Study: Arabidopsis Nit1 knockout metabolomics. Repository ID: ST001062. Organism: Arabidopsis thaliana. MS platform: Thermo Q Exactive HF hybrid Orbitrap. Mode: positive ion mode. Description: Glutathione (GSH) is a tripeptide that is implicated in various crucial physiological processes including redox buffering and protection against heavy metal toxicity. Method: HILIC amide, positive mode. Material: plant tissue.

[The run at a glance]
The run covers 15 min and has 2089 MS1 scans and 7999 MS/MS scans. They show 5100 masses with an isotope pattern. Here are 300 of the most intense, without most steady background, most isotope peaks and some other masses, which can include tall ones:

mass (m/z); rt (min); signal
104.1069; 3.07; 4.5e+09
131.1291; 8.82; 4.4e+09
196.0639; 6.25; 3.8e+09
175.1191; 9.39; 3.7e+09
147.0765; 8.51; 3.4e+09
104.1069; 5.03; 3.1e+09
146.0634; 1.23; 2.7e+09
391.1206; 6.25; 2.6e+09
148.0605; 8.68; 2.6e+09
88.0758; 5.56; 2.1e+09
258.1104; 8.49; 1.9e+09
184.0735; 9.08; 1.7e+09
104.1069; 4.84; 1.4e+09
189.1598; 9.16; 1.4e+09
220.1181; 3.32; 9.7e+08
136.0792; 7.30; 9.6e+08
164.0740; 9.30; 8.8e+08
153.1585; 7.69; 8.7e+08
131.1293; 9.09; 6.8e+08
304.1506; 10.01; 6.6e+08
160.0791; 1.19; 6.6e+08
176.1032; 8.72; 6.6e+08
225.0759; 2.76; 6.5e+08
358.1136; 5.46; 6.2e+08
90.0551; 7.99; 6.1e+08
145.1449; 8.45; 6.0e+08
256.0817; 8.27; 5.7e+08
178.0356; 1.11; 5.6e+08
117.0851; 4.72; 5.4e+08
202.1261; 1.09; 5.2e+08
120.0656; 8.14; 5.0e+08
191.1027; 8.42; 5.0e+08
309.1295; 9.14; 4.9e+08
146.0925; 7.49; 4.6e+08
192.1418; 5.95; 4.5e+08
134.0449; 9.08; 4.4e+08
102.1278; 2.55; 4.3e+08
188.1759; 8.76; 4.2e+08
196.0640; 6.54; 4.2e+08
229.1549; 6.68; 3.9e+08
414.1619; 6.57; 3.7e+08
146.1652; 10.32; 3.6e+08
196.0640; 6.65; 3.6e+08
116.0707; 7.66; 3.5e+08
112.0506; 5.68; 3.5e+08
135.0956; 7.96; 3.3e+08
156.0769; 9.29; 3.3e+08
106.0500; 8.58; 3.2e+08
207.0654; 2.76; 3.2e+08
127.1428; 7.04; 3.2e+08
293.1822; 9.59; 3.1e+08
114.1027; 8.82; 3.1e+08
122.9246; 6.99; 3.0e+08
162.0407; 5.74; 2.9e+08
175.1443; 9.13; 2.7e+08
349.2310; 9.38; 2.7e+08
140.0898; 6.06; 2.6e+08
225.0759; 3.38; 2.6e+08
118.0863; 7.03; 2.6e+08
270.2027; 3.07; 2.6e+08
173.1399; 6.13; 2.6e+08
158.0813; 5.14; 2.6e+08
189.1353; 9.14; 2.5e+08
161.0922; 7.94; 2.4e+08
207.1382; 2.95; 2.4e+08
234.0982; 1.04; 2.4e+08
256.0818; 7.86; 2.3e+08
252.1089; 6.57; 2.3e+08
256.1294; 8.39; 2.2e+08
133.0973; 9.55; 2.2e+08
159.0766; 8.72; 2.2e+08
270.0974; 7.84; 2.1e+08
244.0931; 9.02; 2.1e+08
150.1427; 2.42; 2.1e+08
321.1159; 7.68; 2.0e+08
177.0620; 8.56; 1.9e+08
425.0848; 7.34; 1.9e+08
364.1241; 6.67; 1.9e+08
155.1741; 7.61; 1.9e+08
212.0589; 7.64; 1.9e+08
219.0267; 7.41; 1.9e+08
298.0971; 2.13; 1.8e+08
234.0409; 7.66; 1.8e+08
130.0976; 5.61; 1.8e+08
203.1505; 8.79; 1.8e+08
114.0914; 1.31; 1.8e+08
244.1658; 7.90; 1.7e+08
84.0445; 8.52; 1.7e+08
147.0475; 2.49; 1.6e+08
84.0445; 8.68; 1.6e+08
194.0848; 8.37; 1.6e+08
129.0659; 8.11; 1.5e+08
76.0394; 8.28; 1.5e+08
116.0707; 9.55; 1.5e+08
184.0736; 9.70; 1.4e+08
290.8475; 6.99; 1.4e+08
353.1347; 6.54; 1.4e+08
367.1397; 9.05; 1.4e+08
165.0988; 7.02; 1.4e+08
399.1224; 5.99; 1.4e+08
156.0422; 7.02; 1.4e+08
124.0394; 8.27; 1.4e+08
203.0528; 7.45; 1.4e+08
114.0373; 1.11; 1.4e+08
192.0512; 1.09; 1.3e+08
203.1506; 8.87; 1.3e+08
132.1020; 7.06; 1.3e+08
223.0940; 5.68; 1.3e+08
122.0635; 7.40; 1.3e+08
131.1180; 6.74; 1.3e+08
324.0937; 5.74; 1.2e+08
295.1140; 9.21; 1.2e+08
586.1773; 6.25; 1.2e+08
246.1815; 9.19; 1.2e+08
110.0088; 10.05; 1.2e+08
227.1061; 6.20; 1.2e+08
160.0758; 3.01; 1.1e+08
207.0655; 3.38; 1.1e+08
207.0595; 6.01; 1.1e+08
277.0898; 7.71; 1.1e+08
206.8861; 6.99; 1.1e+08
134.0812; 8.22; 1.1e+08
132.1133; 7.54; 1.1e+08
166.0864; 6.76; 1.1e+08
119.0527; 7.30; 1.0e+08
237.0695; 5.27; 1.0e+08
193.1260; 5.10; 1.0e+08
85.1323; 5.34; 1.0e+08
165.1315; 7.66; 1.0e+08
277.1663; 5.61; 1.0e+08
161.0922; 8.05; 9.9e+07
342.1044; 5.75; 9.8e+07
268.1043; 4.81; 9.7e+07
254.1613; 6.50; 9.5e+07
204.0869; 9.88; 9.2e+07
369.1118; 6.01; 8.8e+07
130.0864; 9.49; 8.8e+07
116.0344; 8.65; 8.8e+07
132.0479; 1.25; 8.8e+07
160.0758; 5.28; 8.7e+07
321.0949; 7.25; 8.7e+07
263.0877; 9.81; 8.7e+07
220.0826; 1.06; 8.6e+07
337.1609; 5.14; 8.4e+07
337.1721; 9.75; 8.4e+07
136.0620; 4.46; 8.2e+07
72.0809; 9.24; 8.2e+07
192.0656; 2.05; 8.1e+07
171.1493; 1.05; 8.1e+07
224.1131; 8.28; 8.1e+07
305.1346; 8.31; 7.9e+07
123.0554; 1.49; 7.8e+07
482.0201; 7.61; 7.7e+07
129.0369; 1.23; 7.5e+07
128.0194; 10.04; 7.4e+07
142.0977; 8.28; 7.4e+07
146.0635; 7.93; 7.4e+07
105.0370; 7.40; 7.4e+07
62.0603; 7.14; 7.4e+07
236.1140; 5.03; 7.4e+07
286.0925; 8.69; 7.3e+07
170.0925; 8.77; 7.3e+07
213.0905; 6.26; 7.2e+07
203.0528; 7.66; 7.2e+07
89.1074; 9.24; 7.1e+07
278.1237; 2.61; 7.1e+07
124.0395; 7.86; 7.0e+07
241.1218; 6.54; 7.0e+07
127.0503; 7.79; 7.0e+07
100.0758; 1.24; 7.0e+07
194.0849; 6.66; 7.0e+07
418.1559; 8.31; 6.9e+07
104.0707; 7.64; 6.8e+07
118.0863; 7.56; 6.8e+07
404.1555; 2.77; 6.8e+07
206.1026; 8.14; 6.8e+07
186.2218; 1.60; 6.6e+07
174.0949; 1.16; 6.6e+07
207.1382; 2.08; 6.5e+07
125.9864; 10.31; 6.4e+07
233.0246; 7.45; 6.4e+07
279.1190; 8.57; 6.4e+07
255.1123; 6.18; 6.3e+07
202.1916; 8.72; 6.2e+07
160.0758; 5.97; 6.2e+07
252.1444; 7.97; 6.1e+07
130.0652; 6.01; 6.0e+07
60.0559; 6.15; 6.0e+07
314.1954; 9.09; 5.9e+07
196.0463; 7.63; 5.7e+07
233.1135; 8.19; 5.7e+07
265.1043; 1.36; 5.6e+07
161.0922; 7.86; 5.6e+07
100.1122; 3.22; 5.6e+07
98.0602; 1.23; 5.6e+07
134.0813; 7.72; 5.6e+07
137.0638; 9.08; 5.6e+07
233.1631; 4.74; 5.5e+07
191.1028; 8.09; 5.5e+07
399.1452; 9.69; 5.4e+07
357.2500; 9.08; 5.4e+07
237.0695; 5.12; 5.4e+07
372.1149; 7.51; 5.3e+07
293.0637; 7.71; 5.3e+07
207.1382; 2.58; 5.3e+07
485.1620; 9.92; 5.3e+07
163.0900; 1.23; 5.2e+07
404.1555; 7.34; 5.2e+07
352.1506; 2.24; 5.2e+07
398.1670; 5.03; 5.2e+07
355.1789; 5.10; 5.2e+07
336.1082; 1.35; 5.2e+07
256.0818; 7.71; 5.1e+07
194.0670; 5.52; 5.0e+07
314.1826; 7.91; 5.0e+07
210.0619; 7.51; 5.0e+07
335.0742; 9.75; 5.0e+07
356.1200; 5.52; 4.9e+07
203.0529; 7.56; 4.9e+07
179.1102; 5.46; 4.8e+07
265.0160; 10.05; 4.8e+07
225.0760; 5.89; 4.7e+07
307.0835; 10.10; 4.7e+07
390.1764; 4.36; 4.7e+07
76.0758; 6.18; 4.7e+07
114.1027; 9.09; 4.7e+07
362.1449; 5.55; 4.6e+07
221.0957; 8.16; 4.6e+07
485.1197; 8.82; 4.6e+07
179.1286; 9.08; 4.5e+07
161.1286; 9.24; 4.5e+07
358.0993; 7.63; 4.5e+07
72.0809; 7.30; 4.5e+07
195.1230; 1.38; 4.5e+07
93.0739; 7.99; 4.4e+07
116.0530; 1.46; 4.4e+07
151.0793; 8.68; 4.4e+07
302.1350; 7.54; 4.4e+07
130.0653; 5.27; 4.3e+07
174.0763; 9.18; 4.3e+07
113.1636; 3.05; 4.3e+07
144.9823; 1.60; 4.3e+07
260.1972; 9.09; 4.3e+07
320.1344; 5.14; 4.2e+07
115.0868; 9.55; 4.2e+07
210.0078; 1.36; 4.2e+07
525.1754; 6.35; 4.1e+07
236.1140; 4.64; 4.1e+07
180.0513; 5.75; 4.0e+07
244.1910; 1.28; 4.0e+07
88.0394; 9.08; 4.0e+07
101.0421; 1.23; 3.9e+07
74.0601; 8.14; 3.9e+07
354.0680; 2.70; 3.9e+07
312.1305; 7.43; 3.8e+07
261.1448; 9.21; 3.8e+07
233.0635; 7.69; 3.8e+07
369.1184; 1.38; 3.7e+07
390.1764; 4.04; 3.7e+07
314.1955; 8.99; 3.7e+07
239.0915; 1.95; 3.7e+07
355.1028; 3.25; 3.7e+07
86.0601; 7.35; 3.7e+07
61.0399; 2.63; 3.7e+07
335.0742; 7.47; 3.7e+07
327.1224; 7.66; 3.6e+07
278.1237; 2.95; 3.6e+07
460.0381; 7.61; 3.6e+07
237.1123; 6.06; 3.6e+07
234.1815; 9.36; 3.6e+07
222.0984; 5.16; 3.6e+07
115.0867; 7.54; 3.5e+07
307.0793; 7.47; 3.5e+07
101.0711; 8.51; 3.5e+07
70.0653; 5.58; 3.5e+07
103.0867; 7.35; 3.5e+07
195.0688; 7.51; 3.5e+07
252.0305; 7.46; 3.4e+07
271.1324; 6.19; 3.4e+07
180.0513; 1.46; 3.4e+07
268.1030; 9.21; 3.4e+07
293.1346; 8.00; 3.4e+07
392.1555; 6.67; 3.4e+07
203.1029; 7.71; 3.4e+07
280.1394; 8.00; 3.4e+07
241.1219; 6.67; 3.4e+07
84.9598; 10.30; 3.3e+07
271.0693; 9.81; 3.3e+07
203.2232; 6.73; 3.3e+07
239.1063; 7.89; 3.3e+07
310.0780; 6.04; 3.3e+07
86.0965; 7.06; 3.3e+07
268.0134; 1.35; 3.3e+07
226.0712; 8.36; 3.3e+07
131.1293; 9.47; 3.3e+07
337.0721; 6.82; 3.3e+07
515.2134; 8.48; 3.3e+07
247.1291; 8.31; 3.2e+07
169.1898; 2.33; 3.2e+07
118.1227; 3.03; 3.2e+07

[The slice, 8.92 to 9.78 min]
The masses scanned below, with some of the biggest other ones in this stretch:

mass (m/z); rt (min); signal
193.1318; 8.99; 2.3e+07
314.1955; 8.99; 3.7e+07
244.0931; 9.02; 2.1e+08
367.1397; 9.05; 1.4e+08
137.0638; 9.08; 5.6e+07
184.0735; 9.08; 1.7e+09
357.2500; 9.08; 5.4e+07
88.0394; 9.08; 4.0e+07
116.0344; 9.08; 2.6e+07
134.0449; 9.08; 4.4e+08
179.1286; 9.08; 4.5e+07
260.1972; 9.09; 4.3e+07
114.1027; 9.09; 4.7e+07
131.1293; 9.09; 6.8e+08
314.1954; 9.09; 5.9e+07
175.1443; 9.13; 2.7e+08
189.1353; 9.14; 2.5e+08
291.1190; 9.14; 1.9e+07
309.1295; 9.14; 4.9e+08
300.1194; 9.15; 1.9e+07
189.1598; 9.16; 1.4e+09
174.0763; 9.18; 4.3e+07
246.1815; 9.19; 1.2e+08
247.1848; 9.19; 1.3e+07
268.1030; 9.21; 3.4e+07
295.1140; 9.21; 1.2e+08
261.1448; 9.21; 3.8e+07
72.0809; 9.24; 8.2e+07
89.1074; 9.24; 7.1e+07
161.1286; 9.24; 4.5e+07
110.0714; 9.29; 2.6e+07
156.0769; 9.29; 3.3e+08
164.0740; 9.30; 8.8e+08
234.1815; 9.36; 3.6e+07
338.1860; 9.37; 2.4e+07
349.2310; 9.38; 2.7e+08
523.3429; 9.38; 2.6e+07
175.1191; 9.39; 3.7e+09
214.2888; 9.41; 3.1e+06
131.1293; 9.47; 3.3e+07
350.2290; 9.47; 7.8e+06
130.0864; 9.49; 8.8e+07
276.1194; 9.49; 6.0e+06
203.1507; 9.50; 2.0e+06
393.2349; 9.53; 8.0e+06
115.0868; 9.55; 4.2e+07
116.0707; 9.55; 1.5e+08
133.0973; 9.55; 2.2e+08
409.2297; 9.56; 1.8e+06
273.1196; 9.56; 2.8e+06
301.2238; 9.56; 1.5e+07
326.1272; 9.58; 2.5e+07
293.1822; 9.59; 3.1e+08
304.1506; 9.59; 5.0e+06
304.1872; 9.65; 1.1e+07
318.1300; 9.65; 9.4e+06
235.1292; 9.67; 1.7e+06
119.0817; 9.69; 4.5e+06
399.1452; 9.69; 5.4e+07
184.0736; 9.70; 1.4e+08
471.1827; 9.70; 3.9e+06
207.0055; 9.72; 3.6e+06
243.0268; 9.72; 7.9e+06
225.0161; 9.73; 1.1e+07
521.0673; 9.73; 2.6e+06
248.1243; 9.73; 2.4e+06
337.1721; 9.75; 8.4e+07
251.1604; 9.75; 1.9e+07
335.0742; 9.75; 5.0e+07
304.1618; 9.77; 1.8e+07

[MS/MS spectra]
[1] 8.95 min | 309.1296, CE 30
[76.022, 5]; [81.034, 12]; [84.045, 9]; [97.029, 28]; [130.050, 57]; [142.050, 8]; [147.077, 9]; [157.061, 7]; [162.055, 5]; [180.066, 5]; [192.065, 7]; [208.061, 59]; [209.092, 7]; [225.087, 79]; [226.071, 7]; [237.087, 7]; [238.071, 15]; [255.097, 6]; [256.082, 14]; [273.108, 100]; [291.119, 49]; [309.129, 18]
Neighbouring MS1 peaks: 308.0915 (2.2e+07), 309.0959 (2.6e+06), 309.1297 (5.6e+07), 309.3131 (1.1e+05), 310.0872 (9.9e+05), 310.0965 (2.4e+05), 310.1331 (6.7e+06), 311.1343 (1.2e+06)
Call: C11H21N2O8+; most likely C11H20N2O8 as [M+H]+. No structure assigned. Confidence 1.00.
Candidates for C11H20N2O8 [M+H]+, with the chance of each:
NC(=O)CCC(NCC(=O)C(O)C(O)C(O)CO)C(=O)O 0.45
NC(=O)CCC(NC(C=O)C(O)C(O)C(O)CO)C(=O)O (in silico) 0.03
something else 0.52
Peak assignments:
81.034: C5H5O+
84.045: C4H6NO+
97.029: C5H5O2+
130.050: C5H8NO3+
142.050: C6H8NO3+
147.077: C5H11N2O3+
157.061: C6H9N2O3+
162.055: C9H8NO2+
180.066: C9H10NO3+
192.065: C10H10NO3+
208.061: C10H10NO4+
209.092: C10H13N2O3+
225.087: C10H13N2O4+
226.071: C10H12NO5+
237.087: C11H13N2O4+
238.071: C11H12NO5+
255.097: C11H15N2O5+
256.082: C11H14NO6+
273.108: C11H17N2O6+
291.119: C11H19N2O7+
309.129: C11H21N2O8+ precursor

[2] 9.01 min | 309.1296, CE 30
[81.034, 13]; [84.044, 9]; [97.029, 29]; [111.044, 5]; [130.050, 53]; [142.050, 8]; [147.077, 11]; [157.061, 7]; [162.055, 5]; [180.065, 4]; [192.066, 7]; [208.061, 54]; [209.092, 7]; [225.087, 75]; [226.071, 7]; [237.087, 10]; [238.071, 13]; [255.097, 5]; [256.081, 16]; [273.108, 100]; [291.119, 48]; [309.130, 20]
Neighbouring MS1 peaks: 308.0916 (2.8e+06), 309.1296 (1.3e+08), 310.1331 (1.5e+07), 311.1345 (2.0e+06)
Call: C11H21N2O8+; most likely C11H20N2O8 as [M+H]+. No structure assigned. Confidence 1.00.
Candidates for C11H20N2O8 [M+H]+, with the chance of each:
NC(=O)CCC(NCC(=O)C(O)C(O)C(O)CO)C(=O)O 0.45
NC(=O)CCC(NC(C=O)C(O)C(O)C(O)CO)C(=O)O (in silico) 0.03
something else 0.52
Peak assignments:
81.034: C5H5O+
84.044: C4H6NO+
97.029: C5H5O2+
111.044: C6H7O2+
130.050: C5H8NO3+
142.050: C6H8NO3+
147.077: C5H11N2O3+
157.061: C6H9N2O3+
162.055: C9H8NO2+
180.065: C9H10NO3+
192.066: C10H10NO3+
208.061: C10H10NO4+
209.092: C10H13N2O3+
225.087: C10H13N2O4+
226.071: C10H12NO5+
237.087: C11H13N2O4+
238.071: C11H12NO5+
255.097: C11H15N2O5+
256.081: C11H14NO6+
273.108: C11H17N2O6+
291.119: C11H19N2O7+
309.130: C11H21N2O8+ precursor

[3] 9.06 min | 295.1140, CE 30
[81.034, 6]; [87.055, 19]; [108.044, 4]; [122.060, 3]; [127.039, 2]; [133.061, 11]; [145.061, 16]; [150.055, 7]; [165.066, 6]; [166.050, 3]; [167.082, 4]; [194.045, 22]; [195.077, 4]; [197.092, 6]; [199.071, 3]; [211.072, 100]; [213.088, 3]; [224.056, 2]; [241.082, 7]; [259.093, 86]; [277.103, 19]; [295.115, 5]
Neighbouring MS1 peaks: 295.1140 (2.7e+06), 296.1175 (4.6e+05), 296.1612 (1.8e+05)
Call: C10H19N2O8+; most likely C10H18N2O8 as [M+H]+. No structure assigned. Confidence 0.99.
Candidates for C10H18N2O8 [M+H]+, with the chance of each:
Fructose-asparagine, NC(=O)CC(NCC(=O)C(O)C(O)C(O)CO)C(=O)O 0.31
NC(=O)CC(NCC1(O)OCC(O)C(O)C1O)C(=O)O 0.04
NC(=O)CC(NC(C=O)C(O)C(O)C(O)CO)C(=O)O (in silico) 0.04
something else 0.61
Peak assignments:
81.034: C5H5O+
87.055: C3H7N2O+
108.044: C6H6NO+
133.061: C4H9N2O3+
145.061: C5H9N2O3+
150.055: C8H8NO2+
165.066: C8H9N2O2+
167.082: C8H11N2O2+
194.045: C9H8NO4+
197.092: C9H13N2O3+
211.072: C9H11N2O4+
241.082: C10H13N2O5+
259.093: C10H15N2O6+
277.103: C10H17N2O7+
295.115: C10H19N2O8+ precursor

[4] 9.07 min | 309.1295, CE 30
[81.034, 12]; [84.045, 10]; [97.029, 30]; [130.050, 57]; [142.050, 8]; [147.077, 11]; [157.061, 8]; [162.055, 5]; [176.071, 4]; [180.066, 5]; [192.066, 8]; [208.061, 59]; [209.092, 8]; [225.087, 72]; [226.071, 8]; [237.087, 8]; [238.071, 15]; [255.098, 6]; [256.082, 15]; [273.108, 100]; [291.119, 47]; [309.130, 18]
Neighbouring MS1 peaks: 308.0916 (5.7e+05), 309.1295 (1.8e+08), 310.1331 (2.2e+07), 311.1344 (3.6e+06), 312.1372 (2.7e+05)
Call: C11H21N2O8+; most likely C11H20N2O8 as [M+H]+. No structure assigned. Confidence 1.00.
Candidates for C11H20N2O8 [M+H]+, with the chance of each:
NC(=O)CCC(NCC(=O)C(O)C(O)C(O)CO)C(=O)O 0.45
NC(=O)CCC(NC(C=O)C(O)C(O)C(O)CO)C(=O)O (in silico) 0.03
something else 0.52
Peak assignments:
81.034: C5H5O+
84.045: C4H6NO+
97.029: C5H5O2+
130.050: C5H8NO3+
142.050: C6H8NO3+
147.077: C5H11N2O3+
157.061: C6H9N2O3+
162.055: C9H8NO2+
176.071: C10H10NO2+
180.066: C9H10NO3+
192.066: C10H10NO3+
208.061: C10H10NO4+
209.092: C10H13N2O3+
225.087: C10H13N2O4+
226.071: C10H12NO5+
237.087: C11H13N2O4+
238.071: C11H12NO5+
255.098: C11H15N2O5+
256.082: C11H14NO6+
273.108: C11H17N2O6+
291.119: C11H19N2O7+
309.130: C11H21N2O8+ precursor

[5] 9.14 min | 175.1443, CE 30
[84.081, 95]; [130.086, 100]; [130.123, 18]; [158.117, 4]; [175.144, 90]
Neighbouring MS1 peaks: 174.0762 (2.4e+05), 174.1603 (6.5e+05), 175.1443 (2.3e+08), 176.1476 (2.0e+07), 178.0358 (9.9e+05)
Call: C8H19N2O2+; most likely C8H18N2O2 as [M+H]+. No structure assigned. Confidence 0.81.
Candidates for C8H18N2O2 [M+H]+, with the chance of each:
N6,N6-Dimethyllysine, CN(C)CCCCC(N)C(=O)O 0.38
2-amino-6-(ethylamino)hexanoic acid, CCNCCCCC(N)C(=O)O 0.05
something else 0.57
Peak assignments:
84.081: C5H10N+
130.086: C6H12NO2+
130.123: C7H16NO+
175.144: C8H19N2O2+ precursor

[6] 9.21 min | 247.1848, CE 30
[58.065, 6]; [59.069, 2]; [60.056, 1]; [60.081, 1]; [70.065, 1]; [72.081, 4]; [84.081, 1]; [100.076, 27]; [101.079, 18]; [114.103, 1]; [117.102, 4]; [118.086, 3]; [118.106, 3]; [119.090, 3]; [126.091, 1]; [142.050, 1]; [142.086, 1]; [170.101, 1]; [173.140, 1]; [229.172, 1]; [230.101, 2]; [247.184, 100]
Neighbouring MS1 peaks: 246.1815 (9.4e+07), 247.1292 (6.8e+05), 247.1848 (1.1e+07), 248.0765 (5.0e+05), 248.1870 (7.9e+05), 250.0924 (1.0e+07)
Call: Ion formula C11H24N3O3+; adduct and structure open. What was isolated is the M+1 isotope of that ion. Confidence 0.97.

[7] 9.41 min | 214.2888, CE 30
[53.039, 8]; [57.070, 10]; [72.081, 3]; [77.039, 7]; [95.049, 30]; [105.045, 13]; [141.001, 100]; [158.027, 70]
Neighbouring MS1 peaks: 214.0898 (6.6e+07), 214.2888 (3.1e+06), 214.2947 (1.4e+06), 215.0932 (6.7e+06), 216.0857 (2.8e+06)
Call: No annotation. The spectrum may be mixed.

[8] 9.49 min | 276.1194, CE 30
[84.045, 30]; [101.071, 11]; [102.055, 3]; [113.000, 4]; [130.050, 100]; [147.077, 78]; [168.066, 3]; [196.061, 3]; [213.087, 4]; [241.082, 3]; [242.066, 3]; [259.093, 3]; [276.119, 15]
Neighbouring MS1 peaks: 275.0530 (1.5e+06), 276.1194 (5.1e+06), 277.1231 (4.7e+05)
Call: C10H17N3O6, seen as [M+H]+. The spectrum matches gamma-Glutamylglutamine, NC(=O)CCC(NC(=O)CCC(N)C(=O)O)C(=O)O (MSI level 2). Ambiguous: Glu-Gln (NC(=O)CCC(NC(=O)C(N)CCC(=O)O)C(=O)O) fits too.
Peak assignments:
84.045: C4H6NO+
101.071: C4H9N2O+
102.055: C4H8NO2+
130.050: C5H8NO3+
147.077: C5H11N2O3+
168.066: C8H10NO3+
196.061: C9H10NO4+
213.087: C9H13N2O4+
241.082: C10H13N2O5+
259.093: C10H15N2O6+
276.119: C10H18N3O6+ precursor

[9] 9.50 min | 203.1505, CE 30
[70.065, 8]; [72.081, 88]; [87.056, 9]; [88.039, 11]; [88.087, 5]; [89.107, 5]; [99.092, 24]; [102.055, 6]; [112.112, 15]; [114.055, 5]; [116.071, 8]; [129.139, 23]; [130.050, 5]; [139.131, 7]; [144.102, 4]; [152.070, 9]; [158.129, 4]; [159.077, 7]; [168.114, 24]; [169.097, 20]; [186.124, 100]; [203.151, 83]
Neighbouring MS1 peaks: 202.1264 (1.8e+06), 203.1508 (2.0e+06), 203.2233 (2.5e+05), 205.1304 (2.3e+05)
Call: Ion formula C8H19N4O2+; adduct and structure open. Confidence 1.00.
Peak assignments:
70.065: C4H8N+
72.081: C4H10N+
87.056: C3H7N2O+
88.039: C3H6NO2+
88.087: C3H10N3+
89.107: C4H13N2+
99.092: C5H11N2+
102.055: C4H8NO2+
112.112: C7H14N+
114.055: C5H8NO2+
116.071: C5H10NO2+
129.139: C7H17N2+
144.102: C7H14NO2+
158.129: C7H16N3O+
168.114: C8H14N3O+
186.124: C8H16N3O2+
203.151: C8H19N4O2+ precursor

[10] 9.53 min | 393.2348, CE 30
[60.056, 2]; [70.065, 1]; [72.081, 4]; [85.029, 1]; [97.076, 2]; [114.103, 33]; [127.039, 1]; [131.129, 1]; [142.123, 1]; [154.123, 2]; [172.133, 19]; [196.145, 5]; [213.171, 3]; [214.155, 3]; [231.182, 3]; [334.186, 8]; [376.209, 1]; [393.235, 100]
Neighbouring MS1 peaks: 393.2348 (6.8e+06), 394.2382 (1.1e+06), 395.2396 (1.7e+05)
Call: C16H33N4O7+; most likely C16H32N4O7 as [M+H]+. No structure assigned. Confidence 0.96.
Candidates for C16H32N4O7 [M+H]+, with the chance of each:
CC(CCOC1OC(CO)C(O)C(O)C1O)C(=O)NCCCCNC(=N)N (in silico) 0.09
CCC(COC1OC(CO)C(O)C(O)C1O)C(=O)NCCCCNC(=N)N (in silico) 0.07
something else 0.84
Peak assignments:
72.081: C4H10N+
97.076: C5H9N2+
114.103: C5H12N3+
154.123: C9H16NO+
172.133: C9H18NO2+
196.145: C10H18N3O+
213.171: C10H21N4O+
214.155: C10H20N3O2+
231.182: C10H23N4O2+
334.186: C15H28NO7+
393.235: C16H33N4O7+ precursor

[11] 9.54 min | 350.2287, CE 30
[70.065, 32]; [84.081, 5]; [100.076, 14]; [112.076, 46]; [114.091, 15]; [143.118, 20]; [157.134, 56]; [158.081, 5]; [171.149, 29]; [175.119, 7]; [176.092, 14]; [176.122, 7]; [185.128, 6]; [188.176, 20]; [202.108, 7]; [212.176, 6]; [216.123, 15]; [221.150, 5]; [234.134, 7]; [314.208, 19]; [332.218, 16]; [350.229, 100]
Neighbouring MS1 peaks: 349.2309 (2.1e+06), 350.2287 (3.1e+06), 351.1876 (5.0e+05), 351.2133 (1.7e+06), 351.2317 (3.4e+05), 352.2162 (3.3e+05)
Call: C15H32N3O6+; most likely C15H31N3O6 as [M+H]+. No structure assigned. Confidence 0.95.
Peak assignments:
70.065: C4H8N+
84.081: C5H10N+
100.076: C5H10NO+
112.076: C6H10NO+
114.091: C6H12NO+
143.118: C7H15N2O+
157.134: C8H17N2O+
158.081: C7H12NO3+
171.149: C9H19N2O+
176.092: C7H14NO4+
185.128: C9H17N2O2+
188.176: C9H22N3O+
202.108: C9H16NO4+
212.176: C11H22N3O+
216.123: C10H18NO4+
221.150: C9H21N2O4+
234.134: C10H20NO5+
314.208: C15H28N3O4+
332.218: C15H30N3O5+
350.229: C15H32N3O6+ precursor

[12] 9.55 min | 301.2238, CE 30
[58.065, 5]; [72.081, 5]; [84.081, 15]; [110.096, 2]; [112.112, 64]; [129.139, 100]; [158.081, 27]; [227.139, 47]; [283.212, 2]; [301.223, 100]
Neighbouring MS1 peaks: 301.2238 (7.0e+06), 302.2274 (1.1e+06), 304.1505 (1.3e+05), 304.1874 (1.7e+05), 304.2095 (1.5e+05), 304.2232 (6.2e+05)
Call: C14H29N4O3+; most likely C14H28N4O3 as [M+H]+. No structure assigned. Confidence 0.76.
Candidates for C14H28N4O3 [M+H]+, with the chance of each:
NCCCNCCCCNCCCNC(=O)C=CC(=O)O (in silico) 0.15
something else 0.85
Peak assignments:
58.065: C3H8N+
72.081: C4H10N+
84.081: C5H10N+
112.112: C7H14N+
129.139: C7H17N2+
158.081: C7H12NO3+
227.139: C11H19N2O3+
301.223: C14H29N4O3+ precursor

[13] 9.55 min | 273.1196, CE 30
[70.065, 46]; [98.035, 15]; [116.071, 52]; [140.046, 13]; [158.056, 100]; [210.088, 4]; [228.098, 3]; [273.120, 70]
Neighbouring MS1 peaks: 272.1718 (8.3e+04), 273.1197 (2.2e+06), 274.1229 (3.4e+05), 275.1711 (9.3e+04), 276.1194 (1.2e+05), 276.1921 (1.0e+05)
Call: C10H17N4O5+; most likely C10H16N4O5 as [M+H]+. No structure assigned. Confidence 0.96. Likely class: Carboxylic acids and derivatives.
Candidates for C10H16N4O5 [M+H]+, with the chance of each:
NC(CCCN=C1NC(=O)C(CC(=O)O)N1)C(=O)O (in silico) 0.21
something else 0.79
Peak assignments:
70.065: C4H8N+
98.035: C3H4N3O+
116.071: C5H10NO2+
140.046: C5H6N3O2+
158.056: C5H8N3O3+
210.088: C9H12N3O3+
273.120: C10H17N4O5+ precursor

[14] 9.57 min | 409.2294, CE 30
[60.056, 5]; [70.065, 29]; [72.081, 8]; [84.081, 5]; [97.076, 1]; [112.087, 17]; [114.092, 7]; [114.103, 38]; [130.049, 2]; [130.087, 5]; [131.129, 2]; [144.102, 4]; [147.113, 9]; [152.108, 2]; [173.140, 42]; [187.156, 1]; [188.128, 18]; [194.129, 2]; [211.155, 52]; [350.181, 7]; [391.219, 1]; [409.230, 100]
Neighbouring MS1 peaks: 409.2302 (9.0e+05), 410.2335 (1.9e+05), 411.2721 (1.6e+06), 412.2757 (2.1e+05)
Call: Formula C16H32N4O8 ([M+H]+), rings plus double bonds: 3. No structure assigned.
Peak assignments:
70.065: C4H8N+
72.081: C4H10N+
84.081: C5H10N+
112.087: C5H10N3+
114.092: C6H12NO+
114.103: C5H12N3+
130.087: C6H12NO2+
144.102: C7H14NO2+
147.113: C6H15N2O2+
173.140: C7H17N4O+
188.128: C9H18NO3+
211.155: C10H19N4O+
350.181: C15H28NO8+
409.230: C16H33N4O8+ precursor

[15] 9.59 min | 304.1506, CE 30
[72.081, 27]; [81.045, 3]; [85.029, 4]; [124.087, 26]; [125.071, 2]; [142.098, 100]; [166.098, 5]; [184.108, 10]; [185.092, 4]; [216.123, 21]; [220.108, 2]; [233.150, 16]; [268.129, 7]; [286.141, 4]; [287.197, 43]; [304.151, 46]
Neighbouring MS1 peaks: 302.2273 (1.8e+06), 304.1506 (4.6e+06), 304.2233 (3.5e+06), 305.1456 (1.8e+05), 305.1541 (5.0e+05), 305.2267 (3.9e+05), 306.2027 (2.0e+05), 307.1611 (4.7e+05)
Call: C12H22N3O6+; most likely C12H21N3O6 as [M+H]+. No structure assigned. Confidence 0.97.
Candidates for C12H21N3O6 [M+H]+, with the chance of each:
NC(COC1OC(CO)C(O)C(O)C1O)Cc1c[nH]cn1 (in silico) 0.13
something else 0.87
Peak assignments:
72.081: C4H10N+
85.029: C4H5O2+
124.087: C6H10N3+
142.098: C6H12N3O+
166.098: C8H12N3O+
184.108: C8H14N3O2+
216.123: C10H18NO4+
233.150: C10H21N2O4+
268.129: C12H18N3O4+
286.141: C12H20N3O5+
304.151: C12H22N3O6+ precursor

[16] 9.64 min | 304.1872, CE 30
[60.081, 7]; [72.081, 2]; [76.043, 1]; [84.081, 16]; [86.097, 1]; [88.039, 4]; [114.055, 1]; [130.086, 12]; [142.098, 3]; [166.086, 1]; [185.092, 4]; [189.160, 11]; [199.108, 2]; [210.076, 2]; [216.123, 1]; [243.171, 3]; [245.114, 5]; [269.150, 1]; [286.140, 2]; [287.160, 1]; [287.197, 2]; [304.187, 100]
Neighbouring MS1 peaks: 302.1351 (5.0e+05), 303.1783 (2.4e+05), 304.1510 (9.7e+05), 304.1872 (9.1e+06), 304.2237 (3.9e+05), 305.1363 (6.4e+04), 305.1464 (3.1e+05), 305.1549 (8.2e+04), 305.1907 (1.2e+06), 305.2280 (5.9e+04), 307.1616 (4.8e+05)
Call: Best ion formula, uncertain: C13H26N3O5+. Confidence 0.81.
Peak assignments:
60.081: C3H10N+
72.081: C4H10N+
84.081: C5H10N+
86.097: C5H12N+
88.039: C3H6NO2+
114.055: C5H8NO2+
130.086: C6H12NO2+
142.098: C6H12N3O+
166.086: C9H12NO2+
185.092: C8H13N2O3+
189.160: C9H21N2O2+
199.108: C9H15N2O3+
216.123: C10H18NO4+
243.171: C12H23N2O3+
245.114: C10H17N2O5+
269.150: C13H21N2O4+
287.160: C13H23N2O5+
304.187: C13H26N3O5+ precursor

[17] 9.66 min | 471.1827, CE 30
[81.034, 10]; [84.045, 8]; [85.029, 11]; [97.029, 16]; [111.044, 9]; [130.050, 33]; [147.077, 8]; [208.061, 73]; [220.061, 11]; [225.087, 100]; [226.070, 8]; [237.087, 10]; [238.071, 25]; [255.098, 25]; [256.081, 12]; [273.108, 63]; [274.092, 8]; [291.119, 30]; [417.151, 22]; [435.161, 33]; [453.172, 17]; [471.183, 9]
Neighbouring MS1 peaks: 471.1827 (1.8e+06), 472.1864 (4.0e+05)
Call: C17H31N2O13+; most likely C17H30N2O13 as [M+H]+. No structure assigned. Confidence 0.99.
Candidates for C17H30N2O13 [M+H]+, with the chance of each:
NC(=O)CCC(NCC1(O)OCC(O)C(OC2OC(CO)C(O)C(O)C2O)C1O)C(=O)O 0.05
NC(=O)CCC(NCC(=O)C(O)C(OC1OC(CO)C(O)C(O)C1O)C(O)CO)C(=O)O (in silico) 0.05
something else 0.90
Peak assignments:
81.034: C5H5O+
84.045: C4H6NO+
85.029: C4H5O2+
97.029: C5H5O2+
111.044: C6H7O2+
130.050: C5H8NO3+
147.077: C5H11N2O3+
208.061: C10H10NO4+
220.061: C11H10NO4+
225.087: C10H13N2O4+
226.070: C10H12NO5+
237.087: C11H13N2O4+
238.071: C11H12NO5+
255.098: C11H15N2O5+
256.081: C11H14NO6+
273.108: C11H17N2O6+
274.092: C11H16NO7+
291.119: C11H19N2O7+
417.151: C17H25N2O10+
435.161: C17H27N2O11+
453.172: C17H29N2O12+
471.183: C17H31N2O13+ precursor

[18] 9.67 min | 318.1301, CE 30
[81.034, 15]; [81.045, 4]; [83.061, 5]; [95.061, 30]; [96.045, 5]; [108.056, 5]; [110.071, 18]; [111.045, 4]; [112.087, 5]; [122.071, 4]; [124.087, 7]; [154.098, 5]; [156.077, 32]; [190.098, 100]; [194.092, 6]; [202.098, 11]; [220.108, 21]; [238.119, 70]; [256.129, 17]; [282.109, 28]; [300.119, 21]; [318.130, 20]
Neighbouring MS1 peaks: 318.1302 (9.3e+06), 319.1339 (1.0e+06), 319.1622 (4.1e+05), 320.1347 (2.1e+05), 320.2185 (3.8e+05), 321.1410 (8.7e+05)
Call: C12H20N3O7+; most likely C12H19N3O7 as [M+H]+. No structure assigned. Confidence 0.99.
Candidates for C12H19N3O7 [M+H]+, with the chance of each:
<small>D</small>-Fructose-<small>L</small>-histidine, O=C(O)C(Cc1cnc[nH]1)NCC(=O)C(O)C(O)C(O)CO 0.20
N-(1-Deoxy-1-fructosyl)histidine, O=C(O)C(Cc1c[nH]cn1)NCC1(O)OC(CO)C(O)C1O 0.12
O=C(O)C(Cc1cnc[nH]1)NCC1(O)OCC(O)C(O)C1O 0.05
something else 0.63
Peak assignments:
81.034: C5H5O+
81.045: C4H5N2+
83.061: C4H7N2+
95.061: C5H7N2+
96.045: C5H6NO+
108.056: C5H6N3+
110.071: C5H8N3+
112.087: C5H10N3+
124.087: C6H10N3+
154.098: C7H12N3O+
156.077: C6H10N3O2+
190.098: C10H12N3O+
194.092: C9H12N3O2+
202.098: C11H12N3O+
220.108: C11H14N3O2+
238.119: C11H16N3O3+
256.129: C11H18N3O4+
282.109: C12H16N3O5+
300.119: C12H18N3O6+
318.130: C12H20N3O7+ precursor

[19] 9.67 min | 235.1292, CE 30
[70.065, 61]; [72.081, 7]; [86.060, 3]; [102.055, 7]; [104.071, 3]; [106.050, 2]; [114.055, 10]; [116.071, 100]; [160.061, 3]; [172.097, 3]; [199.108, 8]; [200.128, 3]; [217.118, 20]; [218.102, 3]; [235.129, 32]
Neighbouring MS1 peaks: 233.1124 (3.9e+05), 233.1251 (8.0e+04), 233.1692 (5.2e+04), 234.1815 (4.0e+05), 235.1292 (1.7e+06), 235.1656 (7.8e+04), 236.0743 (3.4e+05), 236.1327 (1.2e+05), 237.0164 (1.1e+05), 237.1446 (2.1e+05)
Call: Ion formula C9H19N2O5+; adduct and structure open. Confidence 1.00.
Peak assignments:
70.065: C4H8N+
72.081: C4H10N+
102.055: C4H8NO2+
114.055: C5H8NO2+
116.071: C5H10NO2+
199.108: C9H15N2O3+
217.118: C9H17N2O4+
235.129: C9H19N2O5+ precursor

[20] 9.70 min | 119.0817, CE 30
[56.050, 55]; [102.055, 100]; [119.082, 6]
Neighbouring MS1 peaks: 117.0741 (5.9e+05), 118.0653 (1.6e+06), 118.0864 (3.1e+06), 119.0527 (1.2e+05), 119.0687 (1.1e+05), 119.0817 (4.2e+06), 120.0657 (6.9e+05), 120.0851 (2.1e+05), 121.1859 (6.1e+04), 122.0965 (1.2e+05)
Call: Ion formula C4H11N2O2+; adduct and structure open. Confidence 1.00. Likely class: Carboxylic acids and derivatives.
Candidates for C4H10N2O2 [M+H]+, with the chance of each:
N-(2-Aminoethyl)glycine, NCCNCC(=O)O 0.18
2,4-Diaminobutyric acid, NCCC(N)C(=O)O 0.13
something else 0.69
Peak assignments:
56.050: C3H6N+
102.055: C4H8NO2+
119.082: C4H11N2O2+ precursor

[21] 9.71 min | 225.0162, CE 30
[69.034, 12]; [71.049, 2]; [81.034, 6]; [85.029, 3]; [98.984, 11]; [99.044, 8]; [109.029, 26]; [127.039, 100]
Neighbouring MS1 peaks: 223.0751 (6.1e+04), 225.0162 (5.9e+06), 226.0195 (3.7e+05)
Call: Ion formula C6H10O7P+; adduct and structure open. Confidence 1.00.
Peak assignments:
69.034: C4H5O+
81.034: C5H5O+
98.984: H4O4P+
99.044: C5H7O2+
109.029: C6H5O2+
127.039: C6H7O3+

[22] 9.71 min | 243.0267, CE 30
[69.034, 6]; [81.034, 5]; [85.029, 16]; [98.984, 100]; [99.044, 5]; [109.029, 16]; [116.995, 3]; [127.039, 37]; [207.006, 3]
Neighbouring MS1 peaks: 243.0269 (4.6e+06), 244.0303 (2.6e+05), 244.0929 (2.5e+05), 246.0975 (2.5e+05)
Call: Ion formula C6H12O8P+; adduct and structure open. Confidence 1.00.
Peak assignments:
69.034: C4H5O+
81.034: C5H5O+
85.029: C4H5O2+
98.984: H4O4P+
99.044: C5H7O2+
109.029: C6H5O2+
127.039: C6H7O3+

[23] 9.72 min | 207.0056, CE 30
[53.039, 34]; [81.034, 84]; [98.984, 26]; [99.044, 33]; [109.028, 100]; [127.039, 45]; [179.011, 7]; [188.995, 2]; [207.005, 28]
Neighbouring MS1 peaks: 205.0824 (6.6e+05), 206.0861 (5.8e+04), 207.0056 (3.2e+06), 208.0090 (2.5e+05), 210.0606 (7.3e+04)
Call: Ion formula C6H8O6P+; adduct and structure open. Confidence 1.00.
Peak assignments:
53.039: C4H5+
81.034: C5H5O+
98.984: H4O4P+
99.044: C5H7O2+
109.028: C6H5O2+
127.039: C6H7O3+
179.011: C5H8O5P+
207.005: C6H8O6P+ precursor

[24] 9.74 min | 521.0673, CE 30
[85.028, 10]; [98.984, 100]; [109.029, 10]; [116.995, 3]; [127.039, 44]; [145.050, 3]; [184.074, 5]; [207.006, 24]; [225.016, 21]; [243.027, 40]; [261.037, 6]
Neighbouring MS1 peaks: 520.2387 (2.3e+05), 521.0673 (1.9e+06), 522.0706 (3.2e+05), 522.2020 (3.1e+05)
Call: Ion formula C12H27O18P2+; adduct and structure open. Confidence 0.99.
Peak assignments:
85.028: C4H5O2+
98.984: H4O4P+
109.029: C6H5O2+
127.039: C6H7O3+
207.006: C6H8O6P+
225.016: C6H10O7P+
243.027: C6H12O8P+
261.037: C6H14O9P+

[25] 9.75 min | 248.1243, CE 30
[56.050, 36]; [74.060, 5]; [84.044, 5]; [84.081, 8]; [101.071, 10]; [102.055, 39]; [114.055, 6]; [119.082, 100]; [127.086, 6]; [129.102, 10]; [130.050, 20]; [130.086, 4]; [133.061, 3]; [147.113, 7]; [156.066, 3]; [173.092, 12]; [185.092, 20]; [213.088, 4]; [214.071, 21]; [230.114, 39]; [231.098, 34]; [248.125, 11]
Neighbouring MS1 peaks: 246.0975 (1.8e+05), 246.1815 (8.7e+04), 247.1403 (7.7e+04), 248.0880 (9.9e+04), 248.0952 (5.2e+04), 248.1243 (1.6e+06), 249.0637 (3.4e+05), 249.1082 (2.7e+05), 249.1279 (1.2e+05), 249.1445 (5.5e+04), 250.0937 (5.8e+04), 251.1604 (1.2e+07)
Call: C9H18N3O5+; most likely C9H17N3O5 as [M+H]+. No structure assigned. Confidence 0.99. Likely class: Carboxylic acids and derivatives.
Peak assignments:
56.050: C3H6N+
74.060: C3H8NO+
84.044: C4H6NO+
84.081: C5H10N+
101.071: C4H9N2O+
102.055: C4H8NO2+
114.055: C5H8NO2+
119.082: C4H11N2O2+
127.086: C6H11N2O+
129.102: C6H13N2O+
130.050: C5H8NO3+
147.113: C6H15N2O2+
173.092: C7H13N2O3+
185.092: C8H13N2O3+
230.114: C9H16N3O4+
231.098: C9H15N2O5+
248.125: C9H18N3O5+ precursor

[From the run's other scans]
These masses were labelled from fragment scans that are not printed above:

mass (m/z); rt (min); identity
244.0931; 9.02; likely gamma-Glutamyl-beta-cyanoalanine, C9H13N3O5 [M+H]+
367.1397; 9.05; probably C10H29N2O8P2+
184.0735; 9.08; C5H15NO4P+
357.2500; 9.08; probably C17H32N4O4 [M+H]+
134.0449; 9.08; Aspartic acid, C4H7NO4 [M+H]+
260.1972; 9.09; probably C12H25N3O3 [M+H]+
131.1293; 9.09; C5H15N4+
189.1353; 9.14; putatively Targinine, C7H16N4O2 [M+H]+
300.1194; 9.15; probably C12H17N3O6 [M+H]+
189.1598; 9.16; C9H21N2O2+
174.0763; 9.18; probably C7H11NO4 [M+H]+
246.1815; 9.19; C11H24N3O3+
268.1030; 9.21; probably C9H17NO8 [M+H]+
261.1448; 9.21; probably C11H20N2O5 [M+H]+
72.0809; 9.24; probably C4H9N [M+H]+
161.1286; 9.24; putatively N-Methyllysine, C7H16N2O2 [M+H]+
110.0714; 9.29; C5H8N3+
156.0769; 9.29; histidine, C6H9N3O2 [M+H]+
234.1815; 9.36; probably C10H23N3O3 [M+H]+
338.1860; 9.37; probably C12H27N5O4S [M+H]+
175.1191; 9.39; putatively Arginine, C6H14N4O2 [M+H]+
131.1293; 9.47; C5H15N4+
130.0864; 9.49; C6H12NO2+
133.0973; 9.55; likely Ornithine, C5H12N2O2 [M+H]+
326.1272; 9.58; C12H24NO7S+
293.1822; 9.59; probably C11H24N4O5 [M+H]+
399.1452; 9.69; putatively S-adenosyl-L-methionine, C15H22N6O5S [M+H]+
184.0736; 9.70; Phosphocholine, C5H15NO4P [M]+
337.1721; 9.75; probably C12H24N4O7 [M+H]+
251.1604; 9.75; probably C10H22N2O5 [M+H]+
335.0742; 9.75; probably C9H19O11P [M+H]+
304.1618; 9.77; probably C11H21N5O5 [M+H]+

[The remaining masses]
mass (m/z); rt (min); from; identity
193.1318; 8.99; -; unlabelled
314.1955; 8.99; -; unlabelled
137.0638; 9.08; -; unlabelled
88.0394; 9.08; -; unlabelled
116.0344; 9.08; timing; probably [M+H-H2O]+ of the molecule that gives 134.0449 (Aspartic acid)
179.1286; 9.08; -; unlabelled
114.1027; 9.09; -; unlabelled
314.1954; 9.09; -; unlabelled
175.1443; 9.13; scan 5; probably C8H18N2O2 [M+H]+
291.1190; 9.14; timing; probably [M+H-H2O]+ of the molecule that gives 309.1295 (C11H20N2O8)
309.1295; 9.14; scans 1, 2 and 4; probably C11H20N2O8 [M+H]+
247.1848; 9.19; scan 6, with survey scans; probably an isotope peak of 246.1815
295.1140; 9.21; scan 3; probably C10H18N2O8 [M+H]+
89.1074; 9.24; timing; probably [M+NH4]+ of the molecule that gives 72.0809 (C4H9N)
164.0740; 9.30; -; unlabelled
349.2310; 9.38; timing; probably [2M+H]+ of the molecule that gives 175.1191 (putatively Arginine)
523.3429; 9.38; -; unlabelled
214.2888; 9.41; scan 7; unlabelled
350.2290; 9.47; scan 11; probably C15H31N3O6 [M+H]+
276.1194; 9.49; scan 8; putatively gamma-Glutamylglutamine or an isomer, C10H17N3O6 [M+H]+
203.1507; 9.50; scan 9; C8H19N4O2+
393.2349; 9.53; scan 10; probably C16H32N4O7 [M+H]+
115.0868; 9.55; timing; probably [M+H-H2O]+ of the molecule that gives 133.0973 (likely Ornithine)
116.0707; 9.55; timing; probably [M+H-NH3]+ of the molecule that gives 133.0973 (likely Ornithine)
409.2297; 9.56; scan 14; probably C16H32N4O8 [M+H]+
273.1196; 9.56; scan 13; probably C10H16N4O5 [M+H]+
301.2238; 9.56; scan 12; probably C14H28N4O3 [M+H]+
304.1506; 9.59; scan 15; probably C12H21N3O6 [M+H]+
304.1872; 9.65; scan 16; tentatively C13H26N3O5+
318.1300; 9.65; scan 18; probably C12H19N3O7 [M+H]+
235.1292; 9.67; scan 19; C9H19N2O5+
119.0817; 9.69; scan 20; C4H11N2O2+
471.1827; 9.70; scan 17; probably C17H30N2O13 [M+H]+
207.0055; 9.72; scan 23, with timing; C6H8O6P+, probably an in-source fragment of the molecule that gives 521.0673 (C12H27O18P2+)
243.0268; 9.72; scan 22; C6H12O8P+
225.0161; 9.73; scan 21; C6H10O7P+
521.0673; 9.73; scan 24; C12H27O18P2+
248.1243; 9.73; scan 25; probably C9H17N3O5 [M+H]+

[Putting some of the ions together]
- At 9.08 min, 2 masses probably come from one molecule, Aspartic acid (C4H7NO4): 134.0449 [M+H]+ and 116.0344 [M+H-H2O]+.
- At 9.14 min, 2 masses probably come from one molecule, C11H20N2O8: 309.1295 [M+H]+ and 291.1190 [M+H-H2O]+.
- At 9.24 min, 2 masses probably come from one molecule, C4H9N: 72.0809 [M+H]+ and 89.1074 [M+NH4]+.
- At 9.39 min, 2 masses probably come from one molecule, putatively Arginine (C6H14N4O2): 175.1191 [M+H]+ and 349.2310 [2M+H]+.
- At 9.55 min, 3 masses probably come from one molecule, likely Ornithine (C5H12N2O2): 133.0973 [M+H]+, 115.0868 [M+H-H2O]+ and 116.0707 [M+H-NH3]+.